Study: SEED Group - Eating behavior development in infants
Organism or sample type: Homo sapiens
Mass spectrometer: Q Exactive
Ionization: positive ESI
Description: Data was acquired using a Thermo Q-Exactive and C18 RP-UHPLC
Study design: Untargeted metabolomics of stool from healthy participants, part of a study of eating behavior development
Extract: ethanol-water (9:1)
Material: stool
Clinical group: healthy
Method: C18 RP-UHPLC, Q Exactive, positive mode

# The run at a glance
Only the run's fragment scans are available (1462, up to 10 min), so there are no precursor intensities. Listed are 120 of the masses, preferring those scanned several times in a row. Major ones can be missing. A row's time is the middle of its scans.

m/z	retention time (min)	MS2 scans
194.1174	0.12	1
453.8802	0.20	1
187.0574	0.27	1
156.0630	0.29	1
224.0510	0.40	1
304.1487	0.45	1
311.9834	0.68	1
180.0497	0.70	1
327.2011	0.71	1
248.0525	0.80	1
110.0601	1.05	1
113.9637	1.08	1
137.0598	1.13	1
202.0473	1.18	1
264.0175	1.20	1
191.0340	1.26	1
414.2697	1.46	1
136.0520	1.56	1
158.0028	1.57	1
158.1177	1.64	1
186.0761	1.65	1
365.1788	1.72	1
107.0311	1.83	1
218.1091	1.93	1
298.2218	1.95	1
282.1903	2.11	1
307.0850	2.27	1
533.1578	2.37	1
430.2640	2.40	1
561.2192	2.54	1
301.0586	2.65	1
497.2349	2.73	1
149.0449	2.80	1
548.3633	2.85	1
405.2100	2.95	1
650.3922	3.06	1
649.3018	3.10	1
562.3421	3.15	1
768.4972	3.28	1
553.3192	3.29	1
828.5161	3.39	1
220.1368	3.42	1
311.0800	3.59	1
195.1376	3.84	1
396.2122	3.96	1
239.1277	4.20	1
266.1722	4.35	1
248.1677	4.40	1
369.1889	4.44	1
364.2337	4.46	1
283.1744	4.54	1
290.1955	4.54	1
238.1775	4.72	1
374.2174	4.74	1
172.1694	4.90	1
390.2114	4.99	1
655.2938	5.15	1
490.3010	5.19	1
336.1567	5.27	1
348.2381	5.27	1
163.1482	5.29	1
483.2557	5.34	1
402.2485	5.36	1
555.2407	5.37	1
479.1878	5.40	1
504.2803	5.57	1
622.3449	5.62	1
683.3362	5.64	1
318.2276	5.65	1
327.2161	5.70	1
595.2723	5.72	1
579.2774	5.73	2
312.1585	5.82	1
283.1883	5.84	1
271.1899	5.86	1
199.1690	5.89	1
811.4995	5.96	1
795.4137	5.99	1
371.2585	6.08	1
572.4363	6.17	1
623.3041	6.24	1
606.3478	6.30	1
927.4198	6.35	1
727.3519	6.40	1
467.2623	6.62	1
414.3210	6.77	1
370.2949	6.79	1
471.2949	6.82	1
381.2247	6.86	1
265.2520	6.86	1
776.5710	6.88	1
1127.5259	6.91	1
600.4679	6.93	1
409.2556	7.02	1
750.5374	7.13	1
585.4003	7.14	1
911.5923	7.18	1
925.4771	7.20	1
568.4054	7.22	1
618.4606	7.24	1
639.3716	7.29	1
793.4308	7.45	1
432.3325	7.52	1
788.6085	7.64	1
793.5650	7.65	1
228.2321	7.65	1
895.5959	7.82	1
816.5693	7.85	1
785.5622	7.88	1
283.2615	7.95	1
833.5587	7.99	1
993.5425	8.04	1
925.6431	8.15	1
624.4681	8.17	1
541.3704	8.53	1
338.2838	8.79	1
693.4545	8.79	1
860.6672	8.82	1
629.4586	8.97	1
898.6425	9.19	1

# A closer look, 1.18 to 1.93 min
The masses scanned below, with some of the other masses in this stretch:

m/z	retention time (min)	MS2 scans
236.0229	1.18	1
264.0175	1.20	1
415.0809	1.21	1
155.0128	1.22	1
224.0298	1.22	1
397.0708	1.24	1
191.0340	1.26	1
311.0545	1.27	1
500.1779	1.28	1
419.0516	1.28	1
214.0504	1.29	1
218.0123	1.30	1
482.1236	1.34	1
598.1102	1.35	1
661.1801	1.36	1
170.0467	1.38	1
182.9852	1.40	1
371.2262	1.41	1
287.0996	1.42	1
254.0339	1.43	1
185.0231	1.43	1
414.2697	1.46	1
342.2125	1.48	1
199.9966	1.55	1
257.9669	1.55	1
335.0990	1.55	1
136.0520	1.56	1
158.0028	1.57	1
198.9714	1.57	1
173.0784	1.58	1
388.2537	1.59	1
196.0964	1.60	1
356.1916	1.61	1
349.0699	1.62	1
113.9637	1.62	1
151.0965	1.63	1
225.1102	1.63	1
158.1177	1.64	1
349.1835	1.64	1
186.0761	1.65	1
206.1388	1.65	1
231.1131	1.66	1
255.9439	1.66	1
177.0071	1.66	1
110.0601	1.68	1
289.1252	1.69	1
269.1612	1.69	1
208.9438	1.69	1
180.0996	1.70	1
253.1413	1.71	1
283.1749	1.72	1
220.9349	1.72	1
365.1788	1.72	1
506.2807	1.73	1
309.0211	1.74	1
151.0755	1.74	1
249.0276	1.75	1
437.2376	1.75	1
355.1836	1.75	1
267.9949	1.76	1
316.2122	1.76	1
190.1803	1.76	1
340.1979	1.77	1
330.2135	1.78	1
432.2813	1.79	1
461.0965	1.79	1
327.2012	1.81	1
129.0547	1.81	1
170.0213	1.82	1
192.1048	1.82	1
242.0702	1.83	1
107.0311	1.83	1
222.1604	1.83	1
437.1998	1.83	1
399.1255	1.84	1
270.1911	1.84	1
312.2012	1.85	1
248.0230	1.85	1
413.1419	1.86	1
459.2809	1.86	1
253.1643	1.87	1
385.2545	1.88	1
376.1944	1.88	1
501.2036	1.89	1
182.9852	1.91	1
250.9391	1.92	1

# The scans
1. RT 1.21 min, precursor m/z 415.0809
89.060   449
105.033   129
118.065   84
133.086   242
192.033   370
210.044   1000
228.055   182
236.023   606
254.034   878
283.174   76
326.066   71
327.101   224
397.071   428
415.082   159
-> Precursor loses H2O to 397.071. Ranked ion formulas (unconfirmed): C16H19N2O9S+ 0.52. The first would be C16H18N2O9S as [M+H]+. Assuming C16H19N2O9S+: assigned ions: 397.071 C16H17N2O8S+, 327.101 C14H19N2O5S+, 254.034 C7H12NO7S+, 236.023 C7H10NO6S+, 228.055 C6H14NO6S+, 210.044 C6H12NO5S+, 192.033 C6H10NO4S+, 118.065 C8H8N+, 105.033 C7H5O+, 89.060 C4H9O2+.

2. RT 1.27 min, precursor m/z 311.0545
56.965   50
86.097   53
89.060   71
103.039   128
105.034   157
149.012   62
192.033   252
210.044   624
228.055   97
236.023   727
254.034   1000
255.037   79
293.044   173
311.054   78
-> Likely metal adduct ion. Estimated probability 0.50.

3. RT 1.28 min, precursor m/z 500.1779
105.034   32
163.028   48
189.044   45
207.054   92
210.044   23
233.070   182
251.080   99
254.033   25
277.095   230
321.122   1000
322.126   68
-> No annotation.

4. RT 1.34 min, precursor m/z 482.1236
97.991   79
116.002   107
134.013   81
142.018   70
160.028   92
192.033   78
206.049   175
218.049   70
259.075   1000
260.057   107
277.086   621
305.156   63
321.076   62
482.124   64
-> Ranked ion formulas (unconfirmed): C23H25NNaO7S+ 0.12.

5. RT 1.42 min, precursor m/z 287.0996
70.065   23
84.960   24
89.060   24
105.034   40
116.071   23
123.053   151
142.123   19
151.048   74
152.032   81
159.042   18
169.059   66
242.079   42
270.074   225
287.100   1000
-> Phenylacetylglutamine, NC(=O)CCC(NC(=O)Cc1ccccc1)C(=O)O; C13H16N2O4, [M+Na]+. No standard was run. Estimated probability 0.92. Class: Carboxylic acids and derivatives.
Possible structures for C13H16N2O4 [M+Na]+ (probability):
  Phenylacetylglutamine, NC(=O)CCC(NC(=O)Cc1ccccc1)C(=O)O, p=0.92
  other, p=0.08
Peak assignments:
  m/z 70.065 C4H8N+
  m/z 89.060 C4H9O2+
  m/z 105.034 C7H5O+
  m/z 116.071 C5H10NO2+
  m/z 123.053 C4H8N2NaO+
  m/z 151.048 C5H8N2NaO2+
  m/z 152.032 C5H7NNaO3+
  m/z 159.042 C8H8NaO2+
  m/z 169.059 C5H10N2NaO3+
  m/z 242.079 C12H13NNaO3+ (CH3NO lost)
  m/z 270.074 C13H13NNaO4+ (NH3 lost)
  m/z 287.100 C13H16N2NaO4+ precursor

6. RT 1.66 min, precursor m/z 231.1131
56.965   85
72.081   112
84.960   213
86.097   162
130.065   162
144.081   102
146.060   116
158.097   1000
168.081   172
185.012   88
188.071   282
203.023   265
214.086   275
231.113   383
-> C13H15N2O2+; most likely C13H14N2O2 as [M+H]+. No structure assigned. Estimated probability 0.82.
Possible structures for C13H14N2O2 [M+H]+ (probability):
  Tetrahydroharman-3-carboxylic acid, CC1NC(C(=O)O)Cc2c1[nH]c1ccccc21, p=0.43
  other, p=0.57
Peak assignments:
  m/z 72.081 C4H10N+
  m/z 130.065 C9H8N+
  m/z 144.081 C10H10N+ (C3H5NO2 lost)
  m/z 146.060 C9H8NO+ (C4H7NO lost)
  m/z 158.097 C11H12N+ (C2H3NO2 lost)
  m/z 168.081 C12H10N+ (CH5NO2 lost)
  m/z 188.071 C11H10NO2+ (C2H5N lost)
  m/z 214.086 C13H12NO2+ (NH3 lost)
  m/z 231.113 C13H15N2O2+ precursor

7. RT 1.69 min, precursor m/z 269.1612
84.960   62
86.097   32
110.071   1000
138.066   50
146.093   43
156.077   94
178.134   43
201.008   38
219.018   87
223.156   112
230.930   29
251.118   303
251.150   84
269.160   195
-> [M+H]+ of C12H20N4O3; a weak lead is Histidinyl-Isoleucine, CCC(C)C(NC(=O)C(N)Cc1c[nH]cn1)C(=O)O or something close to it. Estimated probability 0.61.
Possible structures for C12H20N4O3 [M+H]+ (probability):
  Histidinyl-Isoleucine, CCC(C)C(NC(=O)C(N)Cc1c[nH]cn1)C(=O)O, p=0.21
  Histidinyl-Leucine, CC(C)CC(NC(=O)C(N)Cc1c[nH]cn1)C(=O)O, p=0.13
  other, p=0.66
Peak assignments:
  m/z 110.071 C5H8N3+
  m/z 138.066 C6H8N3O+
  m/z 146.093 C5H12N3O2+
  m/z 156.077 C6H10N3O2+
  m/z 178.134 C10H16N3+ (C2H5NO3 lost)
  m/z 223.156 C11H19N4O+ (CH2O2 lost)
  m/z 251.150 C12H19N4O2+ (H2O lost)
  m/z 269.160 C12H21N4O3+ precursor

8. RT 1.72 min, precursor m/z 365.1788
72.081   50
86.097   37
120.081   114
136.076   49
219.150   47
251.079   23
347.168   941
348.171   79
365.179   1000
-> C15H26N4NaO5+; most likely C15H26N4O5 as [M+Na]+. No structure assigned. This ion alone may not settle the call. Estimated probability 0.80.
Peak assignments:
  m/z 72.081 C4H10N+
  m/z 120.081 C8H10N+
  m/z 136.076 C8H10NO+
  m/z 219.150 C13H19N2O+
  m/z 347.168 C15H24N4NaO4+ (H2O lost)
  m/z 365.179 C15H26N4NaO5+ precursor

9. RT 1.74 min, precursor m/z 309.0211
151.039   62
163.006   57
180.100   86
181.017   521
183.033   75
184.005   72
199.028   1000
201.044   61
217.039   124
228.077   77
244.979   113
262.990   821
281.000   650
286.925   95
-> Probably not a sample metabolite as such: calcium adduct ion, CaC11H13N2O4S+. Estimated probability 0.67.

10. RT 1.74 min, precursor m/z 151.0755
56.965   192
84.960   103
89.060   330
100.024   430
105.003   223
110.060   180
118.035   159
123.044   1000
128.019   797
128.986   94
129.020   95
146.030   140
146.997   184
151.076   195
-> C9H11O2+; most likely C9H10O2 as [M+H]+. No structure assigned. Much of the strong signal is not assigned to this ion.

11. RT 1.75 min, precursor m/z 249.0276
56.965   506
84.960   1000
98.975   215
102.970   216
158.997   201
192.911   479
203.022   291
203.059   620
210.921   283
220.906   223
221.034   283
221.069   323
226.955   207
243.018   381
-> Likely inorganic or metal-containing ion. Estimated probability 0.80.

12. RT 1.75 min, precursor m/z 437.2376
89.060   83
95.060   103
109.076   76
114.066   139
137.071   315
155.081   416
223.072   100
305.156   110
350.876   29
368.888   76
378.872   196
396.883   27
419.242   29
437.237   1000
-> C19H34N4NaO6+; most likely C19H34N4O6 as [M+Na]+. No structure assigned. This ion alone may not settle the call. Estimated probability 0.82.
Peak assignments:
  m/z 89.060 C4H9O2+
  m/z 95.060 C5H7N2+
  m/z 109.076 C6H9N2+
  m/z 114.066 C4H8N3O+
  m/z 137.071 C7H9N2O+
  m/z 155.081 C7H11N2O2+
  m/z 223.072 C10H11N2O4+
  m/z 437.237 C19H34N4NaO6+ precursor

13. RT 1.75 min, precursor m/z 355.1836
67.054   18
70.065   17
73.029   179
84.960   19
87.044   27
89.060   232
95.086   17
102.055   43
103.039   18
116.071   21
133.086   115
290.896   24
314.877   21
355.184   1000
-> Tentative composition C15H28N2NaO6+. This ion alone may not settle the call. Estimated probability 0.73.
Peak assignments:
  m/z 67.054 C5H7+
  m/z 70.065 C4H8N+
  m/z 73.029 C3H5O2+
  m/z 87.044 C4H7O2+
  m/z 89.060 C4H9O2+
  m/z 95.086 C7H11+
  m/z 102.055 C4H8NO2+
  m/z 103.039 C4H7O3+
  m/z 116.071 C5H10NO2+
  m/z 355.184 C15H28N2NaO6+ precursor

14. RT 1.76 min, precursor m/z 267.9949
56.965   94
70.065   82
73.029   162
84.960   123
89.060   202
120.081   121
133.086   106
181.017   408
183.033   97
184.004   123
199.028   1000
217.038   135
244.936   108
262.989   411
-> Likely metal adduct ion. Estimated probability 0.72.

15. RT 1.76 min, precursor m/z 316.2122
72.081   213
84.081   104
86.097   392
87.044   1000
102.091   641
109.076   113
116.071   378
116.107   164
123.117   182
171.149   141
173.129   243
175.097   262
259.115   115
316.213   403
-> Tentative composition C16H30NO5+. Estimated probability 0.73.
Possible structures for C16H29NO5 [M+H]+ (probability):
  COC(=O)CCC(=O)OCCN1C(C)(C)CC(O)CC1(C)C, p=0.22
  CC1(C)CC(OC(=O)CCCC(=O)O)CC(C)(C)N1CCO (in silico), p=0.09
  C=C(CC(=O)OC)OOCCN1C(C)(C)CC(O)CC1(C)C, p=0.06
  other, p=0.63
Peak assignments:
  m/z 72.081 C4H10N+
  m/z 84.081 C5H10N+
  m/z 86.097 C5H12N+
  m/z 87.044 C4H7O2+
  m/z 102.091 C5H12NO+
  m/z 116.071 C5H10NO2+
  m/z 116.107 C6H14NO+
  m/z 123.117 C9H15+
  m/z 175.097 C8H15O4+
  m/z 316.213 C16H30NO5+ precursor

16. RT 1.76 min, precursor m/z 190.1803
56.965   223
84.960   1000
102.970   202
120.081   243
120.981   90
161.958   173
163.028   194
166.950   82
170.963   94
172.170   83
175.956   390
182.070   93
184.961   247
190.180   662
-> C10H24NO2+; most likely C10H20O2 as [M+NH4]+. No structure assigned. Much of the strong signal is not assigned to this ion.

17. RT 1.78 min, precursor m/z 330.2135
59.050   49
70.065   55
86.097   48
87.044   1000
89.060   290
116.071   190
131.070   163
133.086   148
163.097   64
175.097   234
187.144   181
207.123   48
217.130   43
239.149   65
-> Tentative composition C13H32NO8+. This ion alone may not settle the call. Estimated probability 0.71.
Peak assignments:
  m/z 59.050 C3H7O+
  m/z 70.065 C4H8N+
  m/z 86.097 C5H12N+
  m/z 87.044 C4H7O2+
  m/z 89.060 C4H9O2+
  m/z 116.071 C5H10NO2+
  m/z 131.070 C6H11O3+
  m/z 163.097 C7H15O4+
  m/z 175.097 C8H15O4+
  m/z 239.149 C10H23O6+ (C3H9NO2 lost)

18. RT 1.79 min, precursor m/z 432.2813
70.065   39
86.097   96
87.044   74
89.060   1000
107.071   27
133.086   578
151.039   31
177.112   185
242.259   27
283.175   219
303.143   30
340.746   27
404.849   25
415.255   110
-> Comes out with scan 12, and together they fit one molecule, C19H34N4O6, as [M+Na]+ there and [M+NH4]+ here. Going by this scan only: [M+NH4]+ of C18H38O10, probably Nonaethylene glycol, OCCOCCOCCOCCOCCOCCOCCOCCOCCO. Estimated probability 0.86. Class: Organooxygen compounds.
Possible structures for C18H38O10 [M+NH4]+ (probability):
  Nonaethylene glycol, OCCOCCOCCOCCOCCOCCOCCOCCOCCO, p=0.86
  other, p=0.14
Peak assignments:
  m/z 87.044 C4H7O2+
  m/z 89.060 C4H9O2+
  m/z 177.112 C8H17O4+
  m/z 283.175 C12H27O7+
  m/z 415.255 C18H39O10+ (NH3 lost)

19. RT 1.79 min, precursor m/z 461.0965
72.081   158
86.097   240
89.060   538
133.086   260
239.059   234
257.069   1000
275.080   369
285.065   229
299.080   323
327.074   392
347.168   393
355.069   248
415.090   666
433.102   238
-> Precursor loses CO to 433.102, CH2O2 to 415.090, C6H8O6 to 285.065. Fragments with one fitting formula: 89.060 C4H9O2+, 86.097 C5H12N+, 72.081 C4H10N+. Often a marker: 89.060 (polyethylene glycol unit), 86.097 (leucine or isoleucine immonium); isomers are possible.

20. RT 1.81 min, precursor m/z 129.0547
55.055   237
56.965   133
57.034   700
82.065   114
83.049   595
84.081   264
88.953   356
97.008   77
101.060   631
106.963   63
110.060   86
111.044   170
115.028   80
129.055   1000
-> Precursor loses H2O to 111.044, CO to 101.060, CH2O2 to 83.049, C2H2O3 to 55.055. Fragments with one fitting formula: 111.044 C6H7O2+, 101.060 C5H9O2+, 83.049 C5H7O+, 57.034 C3H5O+, 55.055 C4H7+.

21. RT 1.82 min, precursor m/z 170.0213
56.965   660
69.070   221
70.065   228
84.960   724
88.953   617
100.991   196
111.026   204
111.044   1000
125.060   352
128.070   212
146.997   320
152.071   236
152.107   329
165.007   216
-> Unassigned.

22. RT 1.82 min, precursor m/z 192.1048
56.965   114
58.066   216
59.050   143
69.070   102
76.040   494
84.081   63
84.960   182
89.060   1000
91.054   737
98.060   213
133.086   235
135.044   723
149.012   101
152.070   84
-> Tentative composition C8H18NO2S+. This scan alone may not settle the call. Estimated probability 0.73.
Possible structures for C8H17NO2S [M+H]+ (probability):
  6-(2-aminoethylsulfanyl)hexanoic acid, NCCSCCCCCC(=O)O, p=0.26
  other, p=0.74
Peak assignments:
  m/z 58.066 C3H8N+
  m/z 59.050 C3H7O+
  m/z 69.070 C5H9+
  m/z 76.040 C2H6NO2+
  m/z 84.081 C5H10N+
  m/z 91.054 C7H7+
  m/z 98.060 C5H8NO+

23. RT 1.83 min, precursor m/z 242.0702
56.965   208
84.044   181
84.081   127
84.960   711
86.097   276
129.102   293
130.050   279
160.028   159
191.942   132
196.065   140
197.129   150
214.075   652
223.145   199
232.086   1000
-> Precursor loses CO to 214.075, CH2O2 to 196.065. Fragments with one fitting formula: 86.097 C5H12N+, 84.081 C5H10N+, 84.044 C4H6NO+. Often a marker: 86.097 (leucine or isoleucine immonium), 84.044 (glutamate or glutamine fragment); isomers are possible.

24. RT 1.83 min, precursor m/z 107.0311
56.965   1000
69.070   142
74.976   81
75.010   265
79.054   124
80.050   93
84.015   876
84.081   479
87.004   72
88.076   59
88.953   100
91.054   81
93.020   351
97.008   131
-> Unassigned.

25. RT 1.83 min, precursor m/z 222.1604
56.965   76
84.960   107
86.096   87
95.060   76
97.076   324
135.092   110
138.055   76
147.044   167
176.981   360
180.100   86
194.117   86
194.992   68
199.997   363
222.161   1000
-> Tentative composition C12H20N3O+. This scan alone may not settle the call.

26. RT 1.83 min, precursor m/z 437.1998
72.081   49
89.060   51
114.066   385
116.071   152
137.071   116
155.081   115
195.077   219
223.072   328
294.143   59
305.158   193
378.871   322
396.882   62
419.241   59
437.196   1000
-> Precursor loses C5H8O4 to 305.158. Fragments with one fitting formula: 137.071 C7H9N2O+, 116.071 C5H10NO2+, 114.066 C4H8N3O+, 89.060 C4H9O2+, 72.081 C4H10N+.

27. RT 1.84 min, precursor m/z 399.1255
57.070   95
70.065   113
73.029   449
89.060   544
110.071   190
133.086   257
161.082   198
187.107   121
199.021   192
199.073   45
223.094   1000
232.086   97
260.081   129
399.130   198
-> Precursor loses C6H8O6 to 223.094. Fragments with one fitting formula: 89.060 C4H9O2+, 73.029 C3H5O2+, 70.065 C4H8N+, 57.070 C4H9+. Often a marker: 89.060 (polyethylene glycol unit); isomers are possible.

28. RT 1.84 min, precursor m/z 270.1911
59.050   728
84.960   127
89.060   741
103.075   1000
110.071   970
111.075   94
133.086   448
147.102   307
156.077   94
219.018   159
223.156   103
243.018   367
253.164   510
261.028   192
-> [M+NH4]+ of C11H24O6, probably 2,5,8,11,14-Pentaoxahexadecan-16-ol, COCCOCCOCCOCCOCCO. Estimated probability 0.87. Class: Organooxygen compounds.
Possible structures for C11H24O6 [M+NH4]+ (probability):
  2,5,8,11,14-Pentaoxahexadecan-16-ol, COCCOCCOCCOCCOCCO, p=0.87
  other, p=0.13
Peak assignments:
  m/z 59.050 C3H7O+
  m/z 89.060 C4H9O2+
  m/z 103.075 C5H11O2+
  m/z 147.102 C7H15O3+
  m/z 253.164 C11H25O6+ (NH3 lost)

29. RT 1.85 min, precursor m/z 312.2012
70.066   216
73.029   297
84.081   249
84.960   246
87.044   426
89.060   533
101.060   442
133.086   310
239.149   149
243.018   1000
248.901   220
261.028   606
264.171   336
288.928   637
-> Tentative composition C13H30NO7+.

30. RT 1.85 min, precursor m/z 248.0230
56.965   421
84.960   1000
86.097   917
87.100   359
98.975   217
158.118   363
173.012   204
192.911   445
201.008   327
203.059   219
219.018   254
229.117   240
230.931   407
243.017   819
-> Not annotated.

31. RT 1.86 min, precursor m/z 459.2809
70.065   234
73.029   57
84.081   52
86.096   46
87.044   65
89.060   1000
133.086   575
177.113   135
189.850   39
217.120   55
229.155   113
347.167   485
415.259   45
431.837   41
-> Fragments with one fitting formula: 89.060 C4H9O2+, 87.044 C4H7O2+, 84.081 C5H10N+, 73.029 C3H5O2+, 70.065 C4H8N+. Often a marker: 89.060 (polyethylene glycol unit), 70.065 (proline immonium); isomers are possible. Ranked ion formulas (unconfirmed): C21H39N4O7+ 0.10.

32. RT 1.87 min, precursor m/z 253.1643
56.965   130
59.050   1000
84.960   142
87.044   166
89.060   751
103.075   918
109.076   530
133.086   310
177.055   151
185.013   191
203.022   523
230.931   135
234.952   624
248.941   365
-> Elutes with scan 28, and the two masses fit one molecule, C11H24O6, as [M+NH4]+ there and [M+H]+ here. Tentatively 2,5,8,11,14-Pentaoxahexadecan-16-ol, COCCOCCOCCOCCOCCO (C11H24O6, [M+H]+). Estimated probability 0.55.
Possible structures for C11H24O6 [M+H]+ (probability):
  2,5,8,11,14-Pentaoxahexadecan-16-ol, COCCOCCOCCOCCOCCO, p=0.55
  other, p=0.45
Peak assignments:
  m/z 59.050 C3H7O+
  m/z 87.044 C4H7O2+
  m/z 89.060 C4H9O2+
  m/z 103.075 C5H11O2+

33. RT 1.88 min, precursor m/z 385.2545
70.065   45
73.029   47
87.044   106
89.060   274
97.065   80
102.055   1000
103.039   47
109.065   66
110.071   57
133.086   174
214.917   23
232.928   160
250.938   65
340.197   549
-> Precursor loses C2H7N to 340.197. Fragments with one fitting formula: 110.071 C5H8N3+, 102.055 C4H8NO2+, 97.065 C6H9O+, 89.060 C4H9O2+, 87.044 C4H7O2+. Often a marker: 89.060 (polyethylene glycol unit); isomers are possible.

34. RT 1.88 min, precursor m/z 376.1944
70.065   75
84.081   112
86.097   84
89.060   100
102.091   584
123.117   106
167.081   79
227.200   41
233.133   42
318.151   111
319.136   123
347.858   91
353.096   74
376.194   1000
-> C15H31NNaO8+; most likely C15H31NO8 as [M+Na]+. No structure assigned. Estimated probability 0.71. Class: Carboxylic acids and derivatives. This ion alone may not settle the call.
Peak assignments:
  m/z 70.065 C4H8N+
  m/z 84.081 C5H10N+
  m/z 86.097 C5H12N+
  m/z 89.060 C4H9O2+
  m/z 102.091 C5H12NO+
  m/z 123.117 C9H15+
  m/z 227.200 C14H27O2+
  m/z 318.151 C12H25NNaO7+ (C3H6O lost)
  m/z 319.136 C12H24NaO8+ (C3H7N lost)
  m/z 376.194 C15H31NNaO8+ precursor

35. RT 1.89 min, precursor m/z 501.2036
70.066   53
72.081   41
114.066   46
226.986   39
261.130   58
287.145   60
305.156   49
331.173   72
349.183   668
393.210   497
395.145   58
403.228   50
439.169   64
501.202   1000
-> Fragments with one fitting formula: 114.066 C4H8N3O+, 72.081 C4H10N+, 70.066 C4H8N+.

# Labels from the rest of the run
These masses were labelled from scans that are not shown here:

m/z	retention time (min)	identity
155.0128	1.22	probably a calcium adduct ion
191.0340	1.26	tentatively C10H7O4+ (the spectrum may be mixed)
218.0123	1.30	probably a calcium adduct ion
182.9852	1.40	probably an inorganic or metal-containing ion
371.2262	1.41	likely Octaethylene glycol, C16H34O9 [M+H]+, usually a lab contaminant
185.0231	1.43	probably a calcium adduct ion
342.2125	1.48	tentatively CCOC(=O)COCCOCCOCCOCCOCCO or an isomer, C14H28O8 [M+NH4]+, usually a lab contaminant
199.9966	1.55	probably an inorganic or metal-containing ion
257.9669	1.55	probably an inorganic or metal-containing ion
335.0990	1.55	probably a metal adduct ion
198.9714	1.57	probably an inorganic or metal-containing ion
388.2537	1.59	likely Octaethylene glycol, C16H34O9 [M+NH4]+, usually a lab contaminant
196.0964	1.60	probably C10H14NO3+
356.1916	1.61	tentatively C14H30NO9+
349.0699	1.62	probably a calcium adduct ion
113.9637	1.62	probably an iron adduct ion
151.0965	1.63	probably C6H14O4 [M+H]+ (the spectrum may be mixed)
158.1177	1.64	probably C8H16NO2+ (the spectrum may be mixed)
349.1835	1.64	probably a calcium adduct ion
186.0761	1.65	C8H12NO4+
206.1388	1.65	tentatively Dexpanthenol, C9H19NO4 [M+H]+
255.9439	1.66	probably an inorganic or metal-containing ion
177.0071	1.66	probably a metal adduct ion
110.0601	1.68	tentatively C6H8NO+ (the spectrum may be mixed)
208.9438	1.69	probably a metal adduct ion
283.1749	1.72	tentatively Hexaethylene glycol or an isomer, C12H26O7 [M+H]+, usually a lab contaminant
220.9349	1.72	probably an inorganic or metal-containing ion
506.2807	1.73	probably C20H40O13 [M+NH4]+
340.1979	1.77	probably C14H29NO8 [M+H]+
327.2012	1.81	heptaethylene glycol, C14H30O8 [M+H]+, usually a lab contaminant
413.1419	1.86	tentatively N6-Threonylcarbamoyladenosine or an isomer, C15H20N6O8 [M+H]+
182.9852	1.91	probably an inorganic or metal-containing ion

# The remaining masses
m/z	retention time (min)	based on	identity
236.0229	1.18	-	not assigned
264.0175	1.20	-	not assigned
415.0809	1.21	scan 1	not assigned
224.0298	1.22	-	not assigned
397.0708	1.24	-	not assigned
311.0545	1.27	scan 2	probably a metal adduct ion
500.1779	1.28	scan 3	not assigned
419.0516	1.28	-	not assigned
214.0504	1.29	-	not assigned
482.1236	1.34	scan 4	not assigned
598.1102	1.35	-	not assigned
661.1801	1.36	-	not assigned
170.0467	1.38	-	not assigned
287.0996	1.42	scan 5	Phenylacetylglutamine, C13H16N2O4 [M+Na]+
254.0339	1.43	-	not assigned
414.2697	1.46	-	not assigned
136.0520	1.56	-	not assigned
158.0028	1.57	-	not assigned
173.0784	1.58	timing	probably [M+Na]+ of the molecule that gives 151.0965 (C6H14O4)
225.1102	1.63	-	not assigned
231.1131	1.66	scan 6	probably C13H14N2O2 [M+H]+
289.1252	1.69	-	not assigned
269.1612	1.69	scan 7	tentatively Histidinyl-Isoleucine or an isomer, C12H20N4O3 [M+H]+
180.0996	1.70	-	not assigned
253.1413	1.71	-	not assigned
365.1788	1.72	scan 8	probably C15H26N4O5 [M+Na]+
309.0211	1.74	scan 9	probably a calcium adduct ion
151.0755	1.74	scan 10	probably C9H10O2 [M+H]+ (the spectrum may be mixed)
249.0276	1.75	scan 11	probably an inorganic or metal-containing ion
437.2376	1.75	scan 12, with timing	probably C19H34N4O6 [M+Na]+, though it may just be [M+Na]+ of the molecule that gives 432.2813 (likely Nonaethylene glycol), usually a lab contaminant
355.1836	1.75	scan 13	tentatively C15H28N2NaO6+
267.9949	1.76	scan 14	probably a metal adduct ion
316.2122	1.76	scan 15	tentatively C16H30NO5+
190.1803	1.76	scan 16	probably C10H20O2 [M+NH4]+ (the spectrum may be mixed)
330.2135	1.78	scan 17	tentatively C13H32NO8+
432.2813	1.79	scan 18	likely Nonaethylene glycol, C18H38O10 [M+NH4]+, usually a lab contaminant
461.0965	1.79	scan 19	not assigned
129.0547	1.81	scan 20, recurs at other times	not assigned (perhaps background, or a peak's tail)
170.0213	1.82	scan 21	not assigned
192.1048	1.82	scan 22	tentatively C8H18NO2S+
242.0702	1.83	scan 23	not assigned
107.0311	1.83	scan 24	not assigned
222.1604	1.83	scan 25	tentatively C12H20N3O+
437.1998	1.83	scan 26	not assigned
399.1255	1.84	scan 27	not assigned
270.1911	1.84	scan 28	likely 2,5,8,11,14-Pentaoxahexadecan-16-ol, C11H24O6 [M+NH4]+, usually a lab contaminant
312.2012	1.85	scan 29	tentatively C13H30NO7+
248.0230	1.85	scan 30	not assigned
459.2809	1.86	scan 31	not assigned
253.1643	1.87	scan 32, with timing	probably [M+H]+ of the molecule that gives 270.1911 (likely 2,5,8,11,14-Pentaoxahexadecan-16-ol), usually a lab contaminant
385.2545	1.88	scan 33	not assigned
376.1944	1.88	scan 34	probably C15H31NO8 [M+Na]+
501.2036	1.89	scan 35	not assigned
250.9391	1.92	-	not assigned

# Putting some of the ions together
- At 1.63 min, 2 masses probably come from one molecule, C6H14O4: 151.0965 [M+H]+ and 173.0784 [M+Na]+.
- At 1.84 min, 2 masses probably come from one molecule, likely 2,5,8,11,14-Pentaoxahexadecan-16-ol (C11H24O6), usually a lab contaminant: 270.1911 [M+NH4]+ and 253.1643 [M+H]+.